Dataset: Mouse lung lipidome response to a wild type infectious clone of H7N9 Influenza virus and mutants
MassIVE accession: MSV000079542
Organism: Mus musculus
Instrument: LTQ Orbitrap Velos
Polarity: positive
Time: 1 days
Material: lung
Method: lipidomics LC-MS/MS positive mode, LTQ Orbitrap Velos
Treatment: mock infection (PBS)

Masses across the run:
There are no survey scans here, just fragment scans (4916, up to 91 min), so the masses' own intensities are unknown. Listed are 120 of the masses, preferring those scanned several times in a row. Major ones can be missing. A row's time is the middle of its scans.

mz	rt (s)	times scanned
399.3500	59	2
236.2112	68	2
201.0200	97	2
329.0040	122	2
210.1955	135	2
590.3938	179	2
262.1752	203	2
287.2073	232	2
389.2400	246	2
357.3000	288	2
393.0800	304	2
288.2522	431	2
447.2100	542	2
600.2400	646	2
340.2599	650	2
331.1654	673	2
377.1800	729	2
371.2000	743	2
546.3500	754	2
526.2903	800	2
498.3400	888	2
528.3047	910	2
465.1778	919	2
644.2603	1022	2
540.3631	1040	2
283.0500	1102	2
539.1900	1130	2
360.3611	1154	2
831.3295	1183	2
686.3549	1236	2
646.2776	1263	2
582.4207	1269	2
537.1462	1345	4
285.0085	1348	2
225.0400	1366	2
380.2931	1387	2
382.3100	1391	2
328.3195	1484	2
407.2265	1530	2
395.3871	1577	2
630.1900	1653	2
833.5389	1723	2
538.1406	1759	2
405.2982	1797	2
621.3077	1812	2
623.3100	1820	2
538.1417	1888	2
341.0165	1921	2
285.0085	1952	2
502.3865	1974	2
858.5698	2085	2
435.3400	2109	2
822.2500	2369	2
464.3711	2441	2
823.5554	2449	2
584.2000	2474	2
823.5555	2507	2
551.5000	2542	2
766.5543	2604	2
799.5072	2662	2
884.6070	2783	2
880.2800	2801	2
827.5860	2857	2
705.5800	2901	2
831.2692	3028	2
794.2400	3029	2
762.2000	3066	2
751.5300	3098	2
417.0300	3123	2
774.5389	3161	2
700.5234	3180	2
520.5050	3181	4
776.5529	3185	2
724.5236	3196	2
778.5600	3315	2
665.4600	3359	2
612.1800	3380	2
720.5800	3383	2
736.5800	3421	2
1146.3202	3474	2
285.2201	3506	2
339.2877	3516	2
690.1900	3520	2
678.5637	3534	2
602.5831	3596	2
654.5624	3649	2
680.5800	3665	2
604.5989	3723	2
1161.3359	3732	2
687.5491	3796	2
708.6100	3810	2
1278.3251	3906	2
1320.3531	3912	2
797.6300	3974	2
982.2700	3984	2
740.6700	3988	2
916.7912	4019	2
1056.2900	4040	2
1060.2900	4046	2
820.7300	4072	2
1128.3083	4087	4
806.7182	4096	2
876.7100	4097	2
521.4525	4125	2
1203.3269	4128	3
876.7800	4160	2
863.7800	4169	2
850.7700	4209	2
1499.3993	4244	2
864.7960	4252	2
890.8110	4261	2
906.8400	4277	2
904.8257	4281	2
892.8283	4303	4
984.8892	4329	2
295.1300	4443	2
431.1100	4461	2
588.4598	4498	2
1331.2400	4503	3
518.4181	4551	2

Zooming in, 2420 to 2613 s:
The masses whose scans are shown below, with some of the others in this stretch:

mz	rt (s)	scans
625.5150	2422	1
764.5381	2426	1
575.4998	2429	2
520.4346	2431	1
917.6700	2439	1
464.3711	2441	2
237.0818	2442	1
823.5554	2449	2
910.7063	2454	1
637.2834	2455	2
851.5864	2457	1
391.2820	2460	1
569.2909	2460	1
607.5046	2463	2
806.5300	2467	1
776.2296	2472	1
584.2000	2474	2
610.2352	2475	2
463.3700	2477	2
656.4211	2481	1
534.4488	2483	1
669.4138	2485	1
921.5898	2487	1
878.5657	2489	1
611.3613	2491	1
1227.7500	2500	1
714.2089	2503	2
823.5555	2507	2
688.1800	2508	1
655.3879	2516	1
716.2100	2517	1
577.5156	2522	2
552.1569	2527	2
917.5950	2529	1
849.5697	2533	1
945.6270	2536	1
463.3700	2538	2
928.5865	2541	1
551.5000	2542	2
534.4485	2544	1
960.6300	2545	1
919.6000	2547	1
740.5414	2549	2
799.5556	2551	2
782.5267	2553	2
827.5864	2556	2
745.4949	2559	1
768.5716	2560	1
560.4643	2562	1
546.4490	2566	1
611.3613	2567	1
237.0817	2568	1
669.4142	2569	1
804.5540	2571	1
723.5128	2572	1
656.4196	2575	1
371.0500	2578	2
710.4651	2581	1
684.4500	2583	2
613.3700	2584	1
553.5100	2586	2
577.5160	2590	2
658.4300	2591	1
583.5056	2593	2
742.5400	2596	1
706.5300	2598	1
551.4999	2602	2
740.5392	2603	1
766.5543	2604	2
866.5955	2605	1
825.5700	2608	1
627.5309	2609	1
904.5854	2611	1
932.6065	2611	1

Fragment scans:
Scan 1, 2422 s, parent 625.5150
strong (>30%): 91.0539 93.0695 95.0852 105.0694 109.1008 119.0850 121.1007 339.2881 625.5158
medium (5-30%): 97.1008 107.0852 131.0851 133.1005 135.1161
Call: Likely formula C41H70O5 ([M+H-H2O]+, ion C41H69O4+). Likely class: Glycerolipids.
Annotated peaks:
625.5158 C41H69O4+ precursor
339.2881 C21H39O3+
135.1161 C10H15+
133.1005 C10H13+
131.0851 C10H11+
121.1007 C9H13+
119.0850 C9H11+
109.1008 C8H13+
107.0852 C8H11+
105.0694 C8H9+
97.1008 C7H13+
95.0852 C7H11+
93.0695 C7H9+
91.0539 C7H7+

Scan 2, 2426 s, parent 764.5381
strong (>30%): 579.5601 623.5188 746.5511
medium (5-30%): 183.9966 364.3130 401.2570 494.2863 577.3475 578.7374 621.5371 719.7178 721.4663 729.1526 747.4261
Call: Tentative composition C40H79NO10P+.

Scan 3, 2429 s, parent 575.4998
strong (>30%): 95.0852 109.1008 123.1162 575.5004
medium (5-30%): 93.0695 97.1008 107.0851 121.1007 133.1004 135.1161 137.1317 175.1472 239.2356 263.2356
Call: Composition C37H67O4+; not identified further. Likely class: Glycerolipids.
Annotated peaks:
575.5004 C37H67O4+ precursor
263.2356 C18H31O+
239.2356 C16H31O+
175.1472 C13H19+
137.1317 C10H17+
135.1161 C10H15+
133.1004 C10H13+
123.1162 C9H15+
121.1007 C9H13+
109.1008 C8H13+
107.0851 C8H11+
97.1008 C7H13+
95.0852 C7H11+
93.0695 C7H9+

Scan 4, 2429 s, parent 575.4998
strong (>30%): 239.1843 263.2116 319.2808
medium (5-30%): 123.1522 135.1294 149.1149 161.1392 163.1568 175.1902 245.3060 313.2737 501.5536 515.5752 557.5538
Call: Composition C37H67O4+; not identified further. A better scan would help confirm this. Much of the strong signal is not assigned to this ion.

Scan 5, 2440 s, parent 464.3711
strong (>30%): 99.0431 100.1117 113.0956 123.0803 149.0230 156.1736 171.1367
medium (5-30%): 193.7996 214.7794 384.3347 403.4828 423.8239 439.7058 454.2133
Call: Composition C28H50NO4+; not identified further.
Annotated peaks:
171.1367 C10H19O2+
156.1736 C10H22N+
149.0230 C8H5O3+
123.0803 C8H11O+
113.0956 C7H13O+
99.0431 C5H7O2+

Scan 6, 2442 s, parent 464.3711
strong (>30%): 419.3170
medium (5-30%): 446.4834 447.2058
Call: Composition C28H50NO4+; not identified further. A better scan would help confirm this.

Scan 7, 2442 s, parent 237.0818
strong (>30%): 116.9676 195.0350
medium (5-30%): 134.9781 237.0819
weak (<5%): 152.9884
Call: Reads as inorganic or metal-containing ion.

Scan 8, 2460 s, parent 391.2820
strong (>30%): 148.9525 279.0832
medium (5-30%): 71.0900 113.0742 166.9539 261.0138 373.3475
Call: Tentative composition C24H39O4+. A better scan would help confirm this. Much of the strong signal is not assigned to this ion.

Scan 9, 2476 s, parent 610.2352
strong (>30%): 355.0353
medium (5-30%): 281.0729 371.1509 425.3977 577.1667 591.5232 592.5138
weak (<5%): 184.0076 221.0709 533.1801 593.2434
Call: Reads as siloxane background ion. A better scan would help confirm this.

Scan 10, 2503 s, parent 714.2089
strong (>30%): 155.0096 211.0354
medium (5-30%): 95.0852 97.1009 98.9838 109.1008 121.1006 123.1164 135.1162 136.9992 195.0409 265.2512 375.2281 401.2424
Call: Formula only (level 4): C26H40N3O18P, [M+H]+.
Annotated peaks:
265.2512 C18H33O+
211.0354 C6H12O6P+
195.0409 C6H12O5P+
155.0096 C3H8O5P+
136.9992 C3H6O4P+
135.1162 C10H15+
123.1164 C9H15+
121.1006 C9H13+
109.1008 C8H13+
98.9838 H4O4P+
97.1009 C7H13+
95.0852 C7H11+

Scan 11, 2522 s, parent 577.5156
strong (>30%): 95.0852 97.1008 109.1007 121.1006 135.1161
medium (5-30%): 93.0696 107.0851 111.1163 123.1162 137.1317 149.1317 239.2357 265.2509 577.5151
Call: Composition C37H69O4+; not identified further. Likely class: Glycerolipids.
Annotated peaks:
577.5151 C37H69O4+ precursor
265.2509 C18H33O+
239.2357 C16H31O+
149.1317 C11H17+
137.1317 C10H17+
135.1161 C10H15+
123.1162 C9H15+
121.1006 C9H13+
111.1163 C8H15+
109.1007 C8H13+
107.0851 C8H11+
97.1008 C7H13+
95.0852 C7H11+
93.0696 C7H9+

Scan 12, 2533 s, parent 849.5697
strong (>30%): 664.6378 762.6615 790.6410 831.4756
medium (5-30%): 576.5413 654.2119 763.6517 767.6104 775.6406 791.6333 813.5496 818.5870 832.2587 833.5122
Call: Tentative composition C47H82N2O9P+. This ion alone may not settle the call. Much of the strong signal is not assigned to this ion.

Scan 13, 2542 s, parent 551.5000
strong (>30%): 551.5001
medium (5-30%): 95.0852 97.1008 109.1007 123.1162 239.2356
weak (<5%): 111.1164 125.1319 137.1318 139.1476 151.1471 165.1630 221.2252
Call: Composition C35H67O4+; not identified further. Likely class: Glycerolipids.
Annotated peaks:
551.5001 C35H67O4+ precursor
239.2356 C16H31O+
221.2252 C16H29+
165.1630 C12H21+
151.1471 C11H19+
137.1318 C10H17+
125.1319 C9H17+
123.1162 C9H15+
111.1164 C8H15+
109.1007 C8H13+
97.1008 C7H13+
95.0852 C7H11+

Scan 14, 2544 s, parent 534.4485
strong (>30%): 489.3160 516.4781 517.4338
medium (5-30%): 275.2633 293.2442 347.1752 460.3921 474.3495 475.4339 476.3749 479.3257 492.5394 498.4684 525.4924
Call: Tentative composition C33H60NO4+. A better scan would help confirm this. Much of the strong signal is not assigned to this ion.

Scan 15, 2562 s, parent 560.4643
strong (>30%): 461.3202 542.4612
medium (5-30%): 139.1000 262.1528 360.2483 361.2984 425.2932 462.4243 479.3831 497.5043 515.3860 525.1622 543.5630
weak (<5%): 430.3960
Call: Tentative composition C35H62NO4+. Much of the strong signal is not assigned to this ion.

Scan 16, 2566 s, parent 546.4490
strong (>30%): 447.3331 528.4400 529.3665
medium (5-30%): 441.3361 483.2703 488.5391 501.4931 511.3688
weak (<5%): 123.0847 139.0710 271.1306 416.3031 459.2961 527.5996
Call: Tentative composition C34H60NO4+.
Annotated peaks:
528.4400 C34H58NO3+ (loss of H2O)
447.3331 C27H45NO4+•
271.1306 C17H19O3+

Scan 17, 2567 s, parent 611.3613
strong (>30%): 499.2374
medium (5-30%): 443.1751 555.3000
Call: Tentative composition C40H52O3P+. Likely class: Benzene and substituted derivatives.
Structure candidates for C40H51O3P [M+H]+, most likely first:
CC(C)(C)c1ccc(OP(Oc2ccc(-c3ccccc3)cc2)Oc2ccc(C(C)(C)C)cc2C(C)(C)C)c(C(C)(C)C)c1 (in silico) (10%)
other (90%)
Annotated peaks:
555.3000 C36H44O3P+ (loss of C4H8)
499.2374 C32H36O3P+
443.1751 C28H28O3P+

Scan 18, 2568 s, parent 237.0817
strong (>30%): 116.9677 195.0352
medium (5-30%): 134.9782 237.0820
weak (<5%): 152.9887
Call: Reads as inorganic or metal-containing ion.

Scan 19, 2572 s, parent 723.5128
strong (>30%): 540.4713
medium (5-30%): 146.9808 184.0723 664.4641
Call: Tentative composition C38H76O10P+. This ion alone may not settle the call.

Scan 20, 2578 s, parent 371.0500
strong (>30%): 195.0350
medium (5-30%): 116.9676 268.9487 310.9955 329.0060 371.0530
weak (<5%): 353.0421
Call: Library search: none. Ranked ion formulas (unconfirmed): C15H16FN2O4S2+ 0.36.

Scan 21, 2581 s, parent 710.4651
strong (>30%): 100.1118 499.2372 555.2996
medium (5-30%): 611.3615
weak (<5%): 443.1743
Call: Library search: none. Ranked ion formulas (unconfirmed): C35H68NO13+ 0.63. Assuming C35H68NO13+: fragment formulas: 611.3615 C29H55O13+, 555.2996 C25H47O13+, 499.2372 C21H39O13+, 443.1743 C17H31O13+.

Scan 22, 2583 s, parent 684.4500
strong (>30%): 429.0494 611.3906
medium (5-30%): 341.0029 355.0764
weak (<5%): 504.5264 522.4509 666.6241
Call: Reads as siloxane background ion. A better scan would help confirm this.

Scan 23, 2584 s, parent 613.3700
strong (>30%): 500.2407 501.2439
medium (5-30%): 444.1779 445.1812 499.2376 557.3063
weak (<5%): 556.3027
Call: Tentative composition C36H53O8+. This ion alone may not settle the call.
Annotated peaks:
557.3063 C32H45O8+ (loss of C4H8)
501.2439 C28H37O8+
500.2407 C28H36O8+•
444.1779 C24H28O8+•

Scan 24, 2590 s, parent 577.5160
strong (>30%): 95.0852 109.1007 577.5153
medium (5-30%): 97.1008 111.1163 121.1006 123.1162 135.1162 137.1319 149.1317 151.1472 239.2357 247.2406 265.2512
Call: Composition C37H69O4+; not identified further. Likely class: Glycerolipids.
Annotated peaks:
577.5153 C37H69O4+ precursor
265.2512 C18H33O+
247.2406 C18H31+
239.2357 C16H31O+
151.1472 C11H19+
149.1317 C11H17+
137.1319 C10H17+
135.1162 C10H15+
123.1162 C9H15+
121.1006 C9H13+
111.1163 C8H15+
109.1007 C8H13+
97.1008 C7H13+
95.0852 C7H11+

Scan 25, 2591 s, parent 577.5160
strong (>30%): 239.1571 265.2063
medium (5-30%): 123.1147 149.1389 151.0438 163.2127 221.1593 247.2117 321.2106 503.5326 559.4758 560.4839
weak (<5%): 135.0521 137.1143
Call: Composition C37H69O4+; not identified further. A better scan would help confirm this. Much of the strong signal is not assigned to this ion.

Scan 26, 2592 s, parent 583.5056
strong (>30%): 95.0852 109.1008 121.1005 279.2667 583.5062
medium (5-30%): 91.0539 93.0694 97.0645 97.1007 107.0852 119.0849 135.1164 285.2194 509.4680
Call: Tentative composition C39H67O3+.
Annotated peaks:
583.5062 C39H67O3+ precursor
509.4680 C36H61O+ (loss of C3H6O2)
285.2194 C20H29O+
279.2667 C19H35O+
135.1164 C10H15+
121.1005 C9H13+
119.0849 C9H11+
109.1008 C8H13+
107.0852 C8H11+
97.1007 C7H13+
97.0645 C6H9O+
95.0852 C7H11+
93.0694 C7H9+
91.0539 C7H7+

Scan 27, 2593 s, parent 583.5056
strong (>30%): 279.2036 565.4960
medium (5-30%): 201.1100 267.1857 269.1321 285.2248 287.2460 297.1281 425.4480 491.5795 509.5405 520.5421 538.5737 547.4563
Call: Tentative composition C39H67O3+. Much of the strong signal is not assigned to this ion.

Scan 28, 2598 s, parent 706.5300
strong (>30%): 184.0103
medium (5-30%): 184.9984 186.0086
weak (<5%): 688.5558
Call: Tentative composition C38H77NO8P+. A better scan would help confirm this.

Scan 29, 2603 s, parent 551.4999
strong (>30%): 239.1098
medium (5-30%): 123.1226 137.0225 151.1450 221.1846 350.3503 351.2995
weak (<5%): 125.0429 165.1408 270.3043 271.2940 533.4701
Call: Composition C35H67O4+; not identified further. A better scan would help confirm this.

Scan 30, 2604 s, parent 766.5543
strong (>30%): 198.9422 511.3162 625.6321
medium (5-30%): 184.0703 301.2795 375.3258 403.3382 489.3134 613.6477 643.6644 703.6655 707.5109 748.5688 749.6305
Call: Tentative composition C40H81NO10P+. Much of the strong signal is not assigned to this ion.

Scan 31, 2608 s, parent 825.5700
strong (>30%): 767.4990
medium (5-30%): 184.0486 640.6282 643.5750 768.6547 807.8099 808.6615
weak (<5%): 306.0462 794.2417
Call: Composition C45H82N2O9P+; not identified further. A better scan would help confirm this.

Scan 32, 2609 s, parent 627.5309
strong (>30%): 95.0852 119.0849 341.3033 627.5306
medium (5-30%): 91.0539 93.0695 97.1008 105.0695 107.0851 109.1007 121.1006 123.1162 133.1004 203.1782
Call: Tentative composition C41H71O4+.
Annotated peaks:
627.5306 C41H71O4+ precursor
341.3033 C21H41O3+
203.1782 C15H23+
133.1004 C10H13+
123.1162 C9H15+
121.1006 C9H13+
119.0849 C9H11+
109.1007 C8H13+
107.0851 C8H11+
105.0695 C8H9+
97.1008 C7H13+
95.0852 C7H11+
93.0695 C7H9+
91.0539 C7H7+

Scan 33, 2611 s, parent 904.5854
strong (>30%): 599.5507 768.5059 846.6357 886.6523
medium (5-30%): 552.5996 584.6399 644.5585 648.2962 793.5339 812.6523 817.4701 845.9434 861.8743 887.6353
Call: Tentative composition C47H87NO13P+.

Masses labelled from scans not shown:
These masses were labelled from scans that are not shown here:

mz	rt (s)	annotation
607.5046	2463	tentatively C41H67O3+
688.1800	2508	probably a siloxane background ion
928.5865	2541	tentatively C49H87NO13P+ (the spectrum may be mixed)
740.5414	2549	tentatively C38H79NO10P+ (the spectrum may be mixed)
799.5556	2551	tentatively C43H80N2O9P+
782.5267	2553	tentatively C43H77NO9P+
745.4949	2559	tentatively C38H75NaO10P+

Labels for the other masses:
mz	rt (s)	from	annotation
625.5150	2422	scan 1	probably C41H70O5 [M+H-H2O]+
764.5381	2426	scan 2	tentatively C40H79NO10P+
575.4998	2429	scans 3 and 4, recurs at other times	C37H67O4+ (perhaps background, or a peak's tail)
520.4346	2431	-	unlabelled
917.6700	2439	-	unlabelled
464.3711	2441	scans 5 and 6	C28H50NO4+
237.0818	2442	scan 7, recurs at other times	probably an inorganic or metal-containing ion (perhaps background, or a peak's tail)
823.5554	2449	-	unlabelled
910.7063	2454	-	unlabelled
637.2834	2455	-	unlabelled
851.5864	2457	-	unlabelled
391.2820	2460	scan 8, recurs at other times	tentatively C24H39O4+ (the spectrum may be mixed) (perhaps background, or a peak's tail)
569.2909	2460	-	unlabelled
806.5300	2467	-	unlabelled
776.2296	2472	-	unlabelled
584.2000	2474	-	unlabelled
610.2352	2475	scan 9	probably a siloxane background ion
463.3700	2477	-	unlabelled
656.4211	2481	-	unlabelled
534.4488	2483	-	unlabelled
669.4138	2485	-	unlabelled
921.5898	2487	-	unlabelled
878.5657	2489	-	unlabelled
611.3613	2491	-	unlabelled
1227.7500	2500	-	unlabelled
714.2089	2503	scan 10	probably C26H40N3O18P [M+H]+
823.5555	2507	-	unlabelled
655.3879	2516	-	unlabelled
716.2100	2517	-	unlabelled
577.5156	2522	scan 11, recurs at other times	C37H69O4+ (perhaps background, or a peak's tail)
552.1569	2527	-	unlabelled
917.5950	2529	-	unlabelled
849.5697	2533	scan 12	tentatively C47H82N2O9P+ (the spectrum may be mixed)
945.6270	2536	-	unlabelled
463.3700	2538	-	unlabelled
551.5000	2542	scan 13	C35H67O4+
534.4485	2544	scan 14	tentatively C33H60NO4+ (the spectrum may be mixed)
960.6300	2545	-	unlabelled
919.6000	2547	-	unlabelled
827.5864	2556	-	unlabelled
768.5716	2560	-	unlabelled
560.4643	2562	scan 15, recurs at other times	tentatively C35H62NO4+ (the spectrum may be mixed) (perhaps background, or a peak's tail)
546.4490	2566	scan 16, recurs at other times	tentatively C34H60NO4+ (perhaps background, or a peak's tail)
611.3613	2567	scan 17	tentatively C40H52O3P+
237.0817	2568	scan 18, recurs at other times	probably an inorganic or metal-containing ion (perhaps background, or a peak's tail)
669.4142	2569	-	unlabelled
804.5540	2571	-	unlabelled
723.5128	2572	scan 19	tentatively C38H76O10P+
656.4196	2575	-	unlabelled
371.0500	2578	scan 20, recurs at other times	unlabelled (perhaps background, or a peak's tail)
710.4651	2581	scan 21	unlabelled
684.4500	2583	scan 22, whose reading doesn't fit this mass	unlabelled
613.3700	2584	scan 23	tentatively C36H53O8+
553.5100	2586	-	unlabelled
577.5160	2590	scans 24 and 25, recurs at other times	C37H69O4+ (perhaps background, or a peak's tail)
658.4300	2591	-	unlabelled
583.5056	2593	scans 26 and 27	tentatively C39H67O3+
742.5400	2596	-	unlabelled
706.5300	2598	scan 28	tentatively C38H77NO8P+
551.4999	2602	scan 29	probably C35H67O4+
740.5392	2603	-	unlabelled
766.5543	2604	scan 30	tentatively C40H81NO10P+ (the spectrum may be mixed)
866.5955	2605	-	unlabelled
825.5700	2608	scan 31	probably C45H82N2O9P+
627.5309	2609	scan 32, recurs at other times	tentatively C41H71O4+ (perhaps background, or a peak's tail)
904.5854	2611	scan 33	tentatively C47H87NO13P+
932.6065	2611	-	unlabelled